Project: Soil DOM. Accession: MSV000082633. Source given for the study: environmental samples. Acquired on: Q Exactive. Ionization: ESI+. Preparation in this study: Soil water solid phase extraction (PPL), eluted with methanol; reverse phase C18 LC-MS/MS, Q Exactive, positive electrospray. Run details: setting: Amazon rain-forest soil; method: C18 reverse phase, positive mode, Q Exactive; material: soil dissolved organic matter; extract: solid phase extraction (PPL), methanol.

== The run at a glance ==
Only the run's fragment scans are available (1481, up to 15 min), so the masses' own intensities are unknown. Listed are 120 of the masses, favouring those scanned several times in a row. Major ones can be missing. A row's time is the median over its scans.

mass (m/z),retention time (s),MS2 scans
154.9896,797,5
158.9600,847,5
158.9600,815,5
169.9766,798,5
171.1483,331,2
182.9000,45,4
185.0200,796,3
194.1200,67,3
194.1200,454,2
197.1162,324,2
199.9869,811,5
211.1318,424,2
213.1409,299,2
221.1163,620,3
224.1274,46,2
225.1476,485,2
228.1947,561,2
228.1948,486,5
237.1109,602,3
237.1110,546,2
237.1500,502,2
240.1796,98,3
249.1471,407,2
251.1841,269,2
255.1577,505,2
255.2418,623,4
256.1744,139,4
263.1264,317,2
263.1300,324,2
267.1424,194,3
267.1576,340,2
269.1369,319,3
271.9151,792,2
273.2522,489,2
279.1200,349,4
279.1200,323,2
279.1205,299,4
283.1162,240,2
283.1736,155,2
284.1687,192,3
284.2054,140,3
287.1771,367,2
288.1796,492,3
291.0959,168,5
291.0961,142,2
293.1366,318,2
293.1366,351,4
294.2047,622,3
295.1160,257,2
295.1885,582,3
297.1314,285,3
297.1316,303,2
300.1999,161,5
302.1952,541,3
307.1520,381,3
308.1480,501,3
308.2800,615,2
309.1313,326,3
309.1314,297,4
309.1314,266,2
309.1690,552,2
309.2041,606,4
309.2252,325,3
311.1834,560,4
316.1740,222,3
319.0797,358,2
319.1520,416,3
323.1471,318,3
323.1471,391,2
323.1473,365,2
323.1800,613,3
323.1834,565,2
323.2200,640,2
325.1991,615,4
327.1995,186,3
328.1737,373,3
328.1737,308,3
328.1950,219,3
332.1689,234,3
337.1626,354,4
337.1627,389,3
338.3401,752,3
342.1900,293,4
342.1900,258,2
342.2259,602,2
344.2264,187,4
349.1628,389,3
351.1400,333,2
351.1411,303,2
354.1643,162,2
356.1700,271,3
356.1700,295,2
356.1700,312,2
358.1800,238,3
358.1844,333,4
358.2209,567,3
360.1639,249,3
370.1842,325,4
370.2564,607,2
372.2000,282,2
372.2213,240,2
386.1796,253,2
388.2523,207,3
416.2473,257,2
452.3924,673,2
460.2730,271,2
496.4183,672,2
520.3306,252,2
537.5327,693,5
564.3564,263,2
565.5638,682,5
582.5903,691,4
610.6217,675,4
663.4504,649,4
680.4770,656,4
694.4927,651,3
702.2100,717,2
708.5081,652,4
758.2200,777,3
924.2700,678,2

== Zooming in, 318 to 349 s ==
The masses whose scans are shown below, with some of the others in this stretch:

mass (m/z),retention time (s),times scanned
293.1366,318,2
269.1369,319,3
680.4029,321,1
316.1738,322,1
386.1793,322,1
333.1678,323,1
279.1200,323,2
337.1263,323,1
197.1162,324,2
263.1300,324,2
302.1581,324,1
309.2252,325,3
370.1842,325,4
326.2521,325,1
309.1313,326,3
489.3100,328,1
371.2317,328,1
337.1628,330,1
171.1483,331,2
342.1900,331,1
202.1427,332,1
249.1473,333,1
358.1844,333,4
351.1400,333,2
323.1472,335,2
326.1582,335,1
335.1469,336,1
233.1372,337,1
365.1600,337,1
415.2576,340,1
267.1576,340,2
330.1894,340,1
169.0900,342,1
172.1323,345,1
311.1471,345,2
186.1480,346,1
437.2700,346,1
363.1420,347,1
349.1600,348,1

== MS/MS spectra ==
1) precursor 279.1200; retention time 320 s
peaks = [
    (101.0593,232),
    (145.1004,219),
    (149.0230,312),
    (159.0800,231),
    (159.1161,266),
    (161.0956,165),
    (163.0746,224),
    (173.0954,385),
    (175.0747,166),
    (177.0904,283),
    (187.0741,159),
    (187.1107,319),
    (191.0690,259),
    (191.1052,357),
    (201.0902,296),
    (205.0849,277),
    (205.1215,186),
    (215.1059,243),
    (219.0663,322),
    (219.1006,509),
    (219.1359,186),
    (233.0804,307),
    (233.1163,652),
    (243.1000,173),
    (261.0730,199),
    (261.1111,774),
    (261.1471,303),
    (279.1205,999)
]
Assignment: The ion is C15H19O5+.
Annotated peaks: 101.0593 = C5H9O2+; 145.1004 = C11H13+; 149.0230 = C8H5O3+; 159.0800 = C11H11O+; 159.1161 = C12H15+; 161.0956 = C11H13O+; 163.0746 = C10H11O2+; 173.0954 = C12H13O+; 175.0747 = C11H11O2+; 177.0904 = C11H13O2+; 187.0741 = C12H11O2+; 187.1107 = C13H15O+; 191.0690 = C11H11O3+; 191.1052 = C12H15O2+; 201.0902 = C13H13O2+; 205.0849 = C12H13O3+; 205.1215 = C13H17O2+; 215.1059 = C14H15O2+; 219.1006 = C13H15O3+; 233.0804 = C13H13O4+; 233.1163 = C14H17O3+; 243.1000 = C15H15O3+; 261.1111 = C15H17O4+; 279.1205 = C15H19O5+ (precursor)

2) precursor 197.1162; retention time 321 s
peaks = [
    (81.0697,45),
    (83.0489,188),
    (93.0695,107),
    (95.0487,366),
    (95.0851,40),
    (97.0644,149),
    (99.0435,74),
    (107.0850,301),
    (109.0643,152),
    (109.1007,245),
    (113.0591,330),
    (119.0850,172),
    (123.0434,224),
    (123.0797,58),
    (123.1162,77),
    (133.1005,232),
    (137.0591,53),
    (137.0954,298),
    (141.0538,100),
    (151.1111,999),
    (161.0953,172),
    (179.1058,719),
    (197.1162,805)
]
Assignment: The ion is C11H17O3+.
Annotated peaks: 81.0697 = C6H9+; 83.0489 = C5H7O+; 93.0695 = C7H9+; 95.0487 = C6H7O+; 95.0851 = C7H11+; 97.0644 = C6H9O+; 99.0435 = C5H7O2+; 107.0850 = C8H11+; 109.0643 = C7H9O+; 109.1007 = C8H13+; 113.0591 = C6H9O2+; 119.0850 = C9H11+; 123.0434 = C7H7O2+; 123.0797 = C8H11O+; 123.1162 = C9H15+; 133.1005 = C10H13+; 137.0591 = C8H9O2+; 137.0954 = C9H13O+; 141.0538 = C7H9O3+; 151.1111 = C10H15O+; 161.0953 = C11H13O+; 179.1058 = C11H15O2+; 197.1162 = C11H17O3+ (precursor)
Structure candidates for C11H16O3 [M+H]+, most likely first: 36% Loliolide, CC1(C)CC(O)CC2(C)OC(=O)C=C12; 64% none of these

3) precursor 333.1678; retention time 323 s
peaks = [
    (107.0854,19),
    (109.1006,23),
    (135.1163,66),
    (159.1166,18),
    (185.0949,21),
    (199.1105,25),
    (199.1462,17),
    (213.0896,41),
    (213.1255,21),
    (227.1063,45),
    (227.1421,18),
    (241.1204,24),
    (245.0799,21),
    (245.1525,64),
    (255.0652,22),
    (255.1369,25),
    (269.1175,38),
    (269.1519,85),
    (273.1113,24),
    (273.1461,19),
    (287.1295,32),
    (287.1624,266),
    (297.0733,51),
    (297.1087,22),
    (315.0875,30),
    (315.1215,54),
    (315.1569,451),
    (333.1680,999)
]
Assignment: The ion is C19H25O5+.
Annotated peaks: 107.0854 = C8H11+; 109.1006 = C8H13+; 135.1163 = C10H15+; 185.0949 = C13H13O+; 199.1105 = C14H15O+; 213.0896 = C14H13O2+; 213.1255 = C15H17O+; 227.1063 = C15H15O2+; 241.1204 = C16H17O2+; 245.0799 = C14H13O4+; 245.1525 = C16H21O2+; 255.1369 = C17H19O2+; 269.1519 = C18H21O2+; 273.1113 = C16H17O4+; 287.1624 = C18H23O3+; 315.1569 = C19H23O4+; 333.1680 = C19H25O5+ (precursor)

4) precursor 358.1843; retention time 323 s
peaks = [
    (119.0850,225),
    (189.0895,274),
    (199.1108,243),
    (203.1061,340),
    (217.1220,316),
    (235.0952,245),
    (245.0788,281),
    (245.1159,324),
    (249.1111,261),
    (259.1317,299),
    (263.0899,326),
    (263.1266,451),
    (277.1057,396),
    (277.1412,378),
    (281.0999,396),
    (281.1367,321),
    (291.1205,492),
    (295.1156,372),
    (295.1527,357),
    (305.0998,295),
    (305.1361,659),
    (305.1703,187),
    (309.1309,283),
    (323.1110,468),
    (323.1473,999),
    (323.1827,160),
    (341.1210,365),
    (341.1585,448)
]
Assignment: Ion C17H28NO7+, likely [M+NH4]+ of C17H24O7; structure open. Likely class: Prenol lipids.
Annotated peaks: 119.0850 = C9H11+; 189.0895 = C12H13O2+; 199.1108 = C14H15O+; 217.1220 = C14H17O2+; 245.0788 = C14H13O4+; 245.1159 = C15H17O3+; 249.1111 = C14H17O4+; 259.1317 = C16H19O3+; 263.0899 = C14H15O5+; 263.1266 = C15H19O4+; 277.1057 = C15H17O5+; 277.1412 = C16H21O4+; 281.0999 = C14H17O6+; 281.1367 = C15H21O5+; 291.1205 = C16H19O5+; 295.1156 = C15H19O6+; 295.1527 = C16H23O5+; 305.1361 = C17H21O5+; 309.1309 = C16H21O6+; 323.1473 = C17H23O6+; 341.1585 = C17H25O7+

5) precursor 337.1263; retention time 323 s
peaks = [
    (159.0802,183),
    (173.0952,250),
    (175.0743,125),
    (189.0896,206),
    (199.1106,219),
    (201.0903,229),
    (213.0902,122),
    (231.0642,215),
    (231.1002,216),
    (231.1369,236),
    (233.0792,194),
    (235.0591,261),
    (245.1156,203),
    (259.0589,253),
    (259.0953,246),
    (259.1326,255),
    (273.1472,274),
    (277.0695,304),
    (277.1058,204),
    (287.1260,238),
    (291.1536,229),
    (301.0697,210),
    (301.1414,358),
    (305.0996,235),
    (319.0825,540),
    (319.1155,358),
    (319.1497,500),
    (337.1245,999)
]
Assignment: Mass differences fit H2O to 319.1155, CH4O to 305.0996, C2H4O2 to 277.1058, C6H10O5 to 175.0743. Formula: undetermined. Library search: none.

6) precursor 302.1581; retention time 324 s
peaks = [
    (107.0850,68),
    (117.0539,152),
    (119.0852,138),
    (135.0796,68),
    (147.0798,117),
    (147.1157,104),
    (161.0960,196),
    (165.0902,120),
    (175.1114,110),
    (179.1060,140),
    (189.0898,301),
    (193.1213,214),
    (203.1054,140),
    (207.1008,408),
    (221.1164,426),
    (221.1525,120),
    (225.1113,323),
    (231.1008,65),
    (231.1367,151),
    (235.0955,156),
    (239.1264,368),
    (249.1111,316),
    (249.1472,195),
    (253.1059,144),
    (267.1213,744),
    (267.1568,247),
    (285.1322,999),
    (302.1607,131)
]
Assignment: Ion C14H24NO6+, likely [M+NH4]+ of C14H20O6; structure open.
Annotated peaks: 107.0850 = C8H11+; 117.0539 = C5H9O3+; 119.0852 = C9H11+; 135.0796 = C9H11O+; 147.0798 = C10H11O+; 147.1157 = C11H15+; 161.0960 = C11H13O+; 165.0902 = C10H13O2+; 175.1114 = C12H15O+; 179.1060 = C11H15O2+; 189.0898 = C12H13O2+; 193.1213 = C12H17O2+; 203.1054 = C13H15O2+; 207.1008 = C12H15O3+; 221.1164 = C13H17O3+; 225.1113 = C12H17O4+; 231.1008 = C14H15O3+; 235.0955 = C13H15O4+; 239.1264 = C13H19O4+; 249.1111 = C14H17O4+; 253.1059 = C13H17O5+; 267.1213 = C14H19O5+; 285.1322 = C14H21O6+; 302.1607 = C14H24NO6+ (precursor)

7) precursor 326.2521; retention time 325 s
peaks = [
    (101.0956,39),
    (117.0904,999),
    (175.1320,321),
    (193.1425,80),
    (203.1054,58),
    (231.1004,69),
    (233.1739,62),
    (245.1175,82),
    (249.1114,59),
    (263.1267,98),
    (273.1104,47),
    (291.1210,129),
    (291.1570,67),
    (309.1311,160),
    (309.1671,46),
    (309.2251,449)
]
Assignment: Ion C15H36NO6+, likely [M+NH4]+ of C15H32O6; structure open. Likely class: Organooxygen compounds.
Annotated peaks: 117.0904 = C6H13O2+; 175.1320 = C9H19O3+; 193.1425 = C9H21O4+; 233.1739 = C12H25O4+; 309.2251 = C15H33O6+

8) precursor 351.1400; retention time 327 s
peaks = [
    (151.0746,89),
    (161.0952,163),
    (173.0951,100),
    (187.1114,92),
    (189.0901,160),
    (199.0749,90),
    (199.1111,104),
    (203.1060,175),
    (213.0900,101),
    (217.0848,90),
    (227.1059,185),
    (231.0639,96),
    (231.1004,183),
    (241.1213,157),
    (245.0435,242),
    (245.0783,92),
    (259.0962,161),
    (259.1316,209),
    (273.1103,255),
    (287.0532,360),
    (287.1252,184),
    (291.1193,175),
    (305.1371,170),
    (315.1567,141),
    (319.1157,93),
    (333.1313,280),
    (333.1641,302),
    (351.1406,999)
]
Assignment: Mass differences fit C2H4O2 to 291.1193, CH2O2 + H2O to 287.1252. Formula: undetermined. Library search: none.

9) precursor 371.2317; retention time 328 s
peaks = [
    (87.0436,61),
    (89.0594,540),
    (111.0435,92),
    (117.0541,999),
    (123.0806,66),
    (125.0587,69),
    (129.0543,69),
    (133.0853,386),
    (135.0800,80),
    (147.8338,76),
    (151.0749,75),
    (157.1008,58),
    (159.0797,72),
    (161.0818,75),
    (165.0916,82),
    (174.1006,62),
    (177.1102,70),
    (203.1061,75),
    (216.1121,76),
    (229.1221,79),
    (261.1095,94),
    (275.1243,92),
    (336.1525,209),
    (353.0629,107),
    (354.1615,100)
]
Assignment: Low-mass fragments fit 161.0818 C8H9N4+, 157.1008 C12H13+, 151.0749 C9H11O2+, 135.0800 C9H11O+, 133.0853 C6H13O3+, 129.0543 C6H9O3+, 117.0541 C5H9O3+, 111.0435 C6H7O2+, 89.0594 C4H9O2+, 87.0436 C4H7O2+. Commonly read as 133.0853 (polyethylene glycol unit), 89.0594 (polyethylene glycol unit), though other structures fit. Formula: undetermined. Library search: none.

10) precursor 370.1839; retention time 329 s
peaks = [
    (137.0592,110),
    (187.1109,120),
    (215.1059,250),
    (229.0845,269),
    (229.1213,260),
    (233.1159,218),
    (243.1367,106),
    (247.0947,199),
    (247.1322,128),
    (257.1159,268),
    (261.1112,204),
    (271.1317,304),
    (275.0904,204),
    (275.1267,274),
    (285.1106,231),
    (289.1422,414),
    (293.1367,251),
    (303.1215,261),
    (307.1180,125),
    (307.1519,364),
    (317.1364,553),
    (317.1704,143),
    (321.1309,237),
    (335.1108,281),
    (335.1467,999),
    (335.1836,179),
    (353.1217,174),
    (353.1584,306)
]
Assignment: Ion C18H28NO7+, likely [M+NH4]+ of C18H24O7; structure open.
Annotated peaks: 137.0592 = C8H9O2+; 187.1109 = C13H15O+; 229.1213 = C15H17O2+; 233.1159 = C14H17O3+; 243.1367 = C16H19O2+; 247.1322 = C15H19O3+; 257.1159 = C16H17O3+; 261.1112 = C15H17O4+; 271.1317 = C17H19O3+; 275.0904 = C15H15O5+; 275.1267 = C16H19O4+; 285.1106 = C17H17O4+; 289.1422 = C17H21O4+; 293.1367 = C16H21O5+; 303.1215 = C17H19O5+; 307.1519 = C17H23O5+; 317.1364 = C18H21O5+; 321.1309 = C17H21O6+; 335.1467 = C18H23O6+; 353.1584 = C18H25O7+

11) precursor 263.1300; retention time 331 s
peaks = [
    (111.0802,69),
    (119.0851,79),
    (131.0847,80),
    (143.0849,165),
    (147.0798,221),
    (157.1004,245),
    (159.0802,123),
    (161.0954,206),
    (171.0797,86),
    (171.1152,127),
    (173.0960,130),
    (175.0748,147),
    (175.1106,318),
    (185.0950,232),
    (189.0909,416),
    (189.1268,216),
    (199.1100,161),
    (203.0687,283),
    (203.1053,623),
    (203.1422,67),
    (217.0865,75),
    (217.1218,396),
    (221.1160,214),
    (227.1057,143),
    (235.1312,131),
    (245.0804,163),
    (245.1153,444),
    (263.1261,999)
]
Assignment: Low-mass fragments fit 157.1004 C12H13+, 143.0849 C11H11+, 131.0847 C10H11+, 119.0851 C9H11+, 111.0802 C7H11O+. Formula: undetermined. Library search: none.

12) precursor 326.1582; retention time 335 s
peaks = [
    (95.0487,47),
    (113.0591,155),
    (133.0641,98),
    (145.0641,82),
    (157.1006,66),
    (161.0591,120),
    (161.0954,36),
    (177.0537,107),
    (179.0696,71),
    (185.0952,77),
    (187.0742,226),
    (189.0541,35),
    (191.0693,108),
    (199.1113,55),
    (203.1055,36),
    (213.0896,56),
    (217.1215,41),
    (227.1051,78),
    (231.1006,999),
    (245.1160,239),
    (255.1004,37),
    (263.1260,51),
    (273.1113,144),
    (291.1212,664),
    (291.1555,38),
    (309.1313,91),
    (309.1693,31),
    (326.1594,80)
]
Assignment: Ion C16H24NO6+, likely [M+NH4]+ of C16H20O6; structure open.
Annotated peaks: 95.0487 = C6H7O+; 113.0591 = C6H9O2+; 133.0641 = C9H9O+; 145.0641 = C10H9O+; 157.1006 = C12H13+; 161.0591 = C10H9O2+; 177.0537 = C10H9O3+; 179.0696 = C10H11O3+; 185.0952 = C13H13O+; 191.0693 = C11H11O3+; 199.1113 = C14H15O+; 213.0896 = C14H13O2+; 217.1215 = C14H17O2+; 227.1051 = C15H15O2+; 231.1006 = C14H15O3+; 245.1160 = C15H17O3+; 263.1260 = C15H19O4+; 273.1113 = C16H17O4+; 291.1212 = C16H19O5+; 309.1313 = C16H21O6+; 326.1594 = C16H24NO6+ (precursor)

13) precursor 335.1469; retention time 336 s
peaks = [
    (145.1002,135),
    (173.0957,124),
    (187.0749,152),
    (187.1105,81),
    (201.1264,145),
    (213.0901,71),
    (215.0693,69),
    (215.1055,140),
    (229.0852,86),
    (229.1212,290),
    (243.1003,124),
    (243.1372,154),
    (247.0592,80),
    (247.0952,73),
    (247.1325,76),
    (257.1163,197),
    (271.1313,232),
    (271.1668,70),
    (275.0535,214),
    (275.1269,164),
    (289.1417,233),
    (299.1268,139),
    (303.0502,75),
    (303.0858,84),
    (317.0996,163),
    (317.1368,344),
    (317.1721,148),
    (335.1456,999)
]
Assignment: The ion is C18H23O6+.
Annotated peaks: 145.1002 = C11H13+; 173.0957 = C12H13O+; 187.0749 = C12H11O2+; 187.1105 = C13H15O+; 201.1264 = C14H17O+; 213.0901 = C14H13O2+; 215.0693 = C13H11O3+; 215.1055 = C14H15O2+; 229.0852 = C14H13O3+; 229.1212 = C15H17O2+; 243.1003 = C15H15O3+; 243.1372 = C16H19O2+; 247.0592 = C13H11O5+; 247.0952 = C14H15O4+; 247.1325 = C15H19O3+; 257.1163 = C16H17O3+; 271.1313 = C17H19O3+; 275.1269 = C16H19O4+; 289.1417 = C17H21O4+; 299.1268 = C18H19O4+; 317.1368 = C18H21O5+; 335.1456 = C18H23O6+ (precursor)

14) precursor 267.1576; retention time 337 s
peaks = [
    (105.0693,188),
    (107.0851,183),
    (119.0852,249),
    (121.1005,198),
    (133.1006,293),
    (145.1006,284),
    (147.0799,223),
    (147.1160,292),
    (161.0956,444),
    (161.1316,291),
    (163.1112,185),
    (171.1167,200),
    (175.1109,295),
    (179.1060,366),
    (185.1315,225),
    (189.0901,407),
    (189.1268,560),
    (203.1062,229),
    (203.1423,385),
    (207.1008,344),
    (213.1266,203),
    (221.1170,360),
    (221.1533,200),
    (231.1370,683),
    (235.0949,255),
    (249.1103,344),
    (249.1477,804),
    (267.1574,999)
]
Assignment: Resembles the [M+H]+ spectrum of parthenolide (C=C1C(=O)OC2C1CCC(C)=CCCC1(C)OC21, m/z 249.1485); the precursor differs by +H2O. (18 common, 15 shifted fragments) That gives C15H23O4+. The formula is firmer than the structure.
Annotated peaks: 105.0693 = C8H9+; 107.0851 = C8H11+; 119.0852 = C9H11+; 121.1005 = C9H13+; 133.1006 = C10H13+; 145.1006 = C11H13+; 147.0799 = C10H11O+; 147.1160 = C11H15+; 161.0956 = C11H13O+; 161.1316 = C12H17+; 163.1112 = C11H15O+; 171.1167 = C13H15+; 175.1109 = C12H15O+; 179.1060 = C11H15O2+; 185.1315 = C14H17+; 189.0901 = C12H13O2+; 189.1268 = C13H17O+; 203.1062 = C13H15O2+; 203.1423 = C14H19O+; 207.1008 = C12H15O3+; 213.1266 = C15H17O+; 221.1170 = C13H17O3+; 221.1533 = C14H21O2+; 231.1370 = C15H19O2+; 249.1477 = C15H21O3+; 267.1574 = C15H23O4+ (precursor)

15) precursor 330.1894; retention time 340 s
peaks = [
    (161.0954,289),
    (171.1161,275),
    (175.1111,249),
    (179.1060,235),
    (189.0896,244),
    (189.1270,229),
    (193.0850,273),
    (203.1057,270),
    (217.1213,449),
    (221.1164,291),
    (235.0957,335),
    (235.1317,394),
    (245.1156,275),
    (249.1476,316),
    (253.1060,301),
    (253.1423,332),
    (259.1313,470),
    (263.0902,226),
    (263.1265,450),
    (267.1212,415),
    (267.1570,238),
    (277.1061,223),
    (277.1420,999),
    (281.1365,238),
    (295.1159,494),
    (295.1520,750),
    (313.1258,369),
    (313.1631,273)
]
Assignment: Ion C16H28NO6+, likely [M+NH4]+ of C16H24O6; structure open.
Annotated peaks: 161.0954 = C11H13O+; 171.1161 = C13H15+; 175.1111 = C12H15O+; 179.1060 = C11H15O2+; 189.1270 = C13H17O+; 203.1057 = C13H15O2+; 217.1213 = C14H17O2+; 221.1164 = C13H17O3+; 235.0957 = C13H15O4+; 235.1317 = C14H19O3+; 245.1156 = C15H17O3+; 249.1476 = C15H21O3+; 253.1060 = C13H17O5+; 253.1423 = C14H21O4+; 259.1313 = C16H19O3+; 263.1265 = C15H19O4+; 267.1212 = C14H19O5+; 267.1570 = C15H23O4+; 277.1420 = C16H21O4+; 281.1365 = C15H21O5+; 295.1520 = C16H23O5+; 313.1631 = C16H25O6+

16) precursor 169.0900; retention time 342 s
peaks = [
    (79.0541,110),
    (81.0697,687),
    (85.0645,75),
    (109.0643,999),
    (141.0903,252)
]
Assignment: Formula: undetermined. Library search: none.

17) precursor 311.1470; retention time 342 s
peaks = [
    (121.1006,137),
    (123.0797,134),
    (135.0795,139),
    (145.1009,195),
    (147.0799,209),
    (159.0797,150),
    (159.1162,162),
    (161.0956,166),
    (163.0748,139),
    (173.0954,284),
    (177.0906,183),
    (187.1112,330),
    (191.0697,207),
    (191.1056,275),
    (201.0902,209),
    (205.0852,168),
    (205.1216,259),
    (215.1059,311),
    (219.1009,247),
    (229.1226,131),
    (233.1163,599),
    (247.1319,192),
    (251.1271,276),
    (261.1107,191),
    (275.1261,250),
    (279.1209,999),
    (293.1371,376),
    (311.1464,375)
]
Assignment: Ion C16H23O6+, likely [M+H]+ of C16H22O6; structure open.
Annotated peaks: 121.1006 = C9H13+; 123.0797 = C8H11O+; 135.0795 = C9H11O+; 145.1009 = C11H13+; 147.0799 = C10H11O+; 159.0797 = C11H11O+; 159.1162 = C12H15+; 161.0956 = C11H13O+; 163.0748 = C10H11O2+; 173.0954 = C12H13O+; 177.0906 = C11H13O2+; 187.1112 = C13H15O+; 191.0697 = C11H11O3+; 191.1056 = C12H15O2+; 201.0902 = C13H13O2+; 205.0852 = C12H13O3+; 205.1216 = C13H17O2+; 215.1059 = C14H15O2+; 219.1009 = C13H15O3+; 233.1163 = C14H17O3+; 247.1319 = C15H19O3+; 251.1271 = C14H19O4+; 261.1107 = C15H17O4+; 275.1261 = C16H19O4+; 279.1209 = C15H19O5+; 293.1371 = C16H21O5+; 311.1464 = C16H23O6+ (precursor)

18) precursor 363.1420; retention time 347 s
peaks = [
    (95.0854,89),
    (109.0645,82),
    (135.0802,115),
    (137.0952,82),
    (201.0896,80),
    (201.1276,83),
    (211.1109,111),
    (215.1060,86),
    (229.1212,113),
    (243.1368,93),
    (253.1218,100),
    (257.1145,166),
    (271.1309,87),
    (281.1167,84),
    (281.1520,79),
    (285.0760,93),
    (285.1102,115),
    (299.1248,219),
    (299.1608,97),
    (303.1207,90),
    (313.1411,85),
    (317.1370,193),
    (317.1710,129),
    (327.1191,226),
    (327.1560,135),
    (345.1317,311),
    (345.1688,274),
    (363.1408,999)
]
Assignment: The ion is C19H23O7+.
Annotated peaks: 95.0854 = C7H11+; 109.0645 = C7H9O+; 135.0802 = C9H11O+; 137.0952 = C9H13O+; 201.0896 = C13H13O2+; 211.1109 = C15H15O+; 215.1060 = C14H15O2+; 229.1212 = C15H17O2+; 243.1368 = C16H19O2+; 253.1218 = C17H17O2+; 271.1309 = C17H19O3+; 281.1167 = C18H17O3+; 285.1102 = C17H17O4+; 303.1207 = C17H19O5+; 317.1370 = C18H21O5+; 345.1317 = C19H21O6+; 363.1408 = C19H23O7+ (precursor)
Structure candidates for C19H22O7 [M+H]+, most likely first: 15% Nagilactone C, CC(C)c1oc(=O)cc2c1C(O)C1OC(=O)C3(C)C(O)C4OC4C2(C)C13; 4% Shinjulactone B, CC1=CC(=O)OC1C1(C)CC2OC(=O)CC3C(C)C(=O)C(O)=C1C23CO; 81% none of these

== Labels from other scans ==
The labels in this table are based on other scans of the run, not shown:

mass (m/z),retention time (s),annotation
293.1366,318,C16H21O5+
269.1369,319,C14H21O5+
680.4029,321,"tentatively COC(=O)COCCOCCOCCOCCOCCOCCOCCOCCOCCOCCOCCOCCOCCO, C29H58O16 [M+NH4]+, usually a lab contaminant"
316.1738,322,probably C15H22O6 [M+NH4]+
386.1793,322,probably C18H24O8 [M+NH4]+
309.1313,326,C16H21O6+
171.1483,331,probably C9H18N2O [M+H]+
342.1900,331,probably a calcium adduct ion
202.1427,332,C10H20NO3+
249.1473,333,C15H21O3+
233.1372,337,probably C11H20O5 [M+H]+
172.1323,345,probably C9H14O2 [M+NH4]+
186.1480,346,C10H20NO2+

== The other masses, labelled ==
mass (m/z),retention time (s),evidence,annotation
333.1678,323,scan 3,C19H25O5+
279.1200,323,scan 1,C15H19O5+
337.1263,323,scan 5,unknown
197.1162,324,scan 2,C11H17O3+
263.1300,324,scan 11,unknown
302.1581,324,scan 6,probably C14H20O6 [M+NH4]+
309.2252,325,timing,probably [M+H]+ of the molecule that gives 326.2521 (C15H32O6)
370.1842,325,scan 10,probably C18H24O7 [M+NH4]+
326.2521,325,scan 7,probably C15H32O6 [M+NH4]+
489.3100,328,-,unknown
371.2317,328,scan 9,unknown
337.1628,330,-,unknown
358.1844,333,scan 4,probably C17H24O7 [M+NH4]+
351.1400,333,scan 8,unknown
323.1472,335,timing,probably [M+H-H2O]+ of the molecule that gives 358.1844 (C17H24O7)
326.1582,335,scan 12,probably C16H20O6 [M+NH4]+
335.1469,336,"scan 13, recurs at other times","C18H23O6+ (perhaps background, or a peak's tail)"
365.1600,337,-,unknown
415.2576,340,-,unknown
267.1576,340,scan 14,C15H23O4+
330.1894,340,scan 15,probably C16H24O6 [M+NH4]+
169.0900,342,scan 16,unknown
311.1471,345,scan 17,probably C16H22O6 [M+H]+
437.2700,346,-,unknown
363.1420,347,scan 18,C19H23O7+
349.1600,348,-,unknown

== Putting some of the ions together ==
- At 325 s, 2 masses probably come from one molecule, C15H32O6: 326.2521 [M+NH4]+ and 309.2252 [M+H]+.
- At 333 s, 2 masses probably come from one molecule, C17H24O7: 358.1844 [M+NH4]+ and 323.1472 [M+H-H2O]+.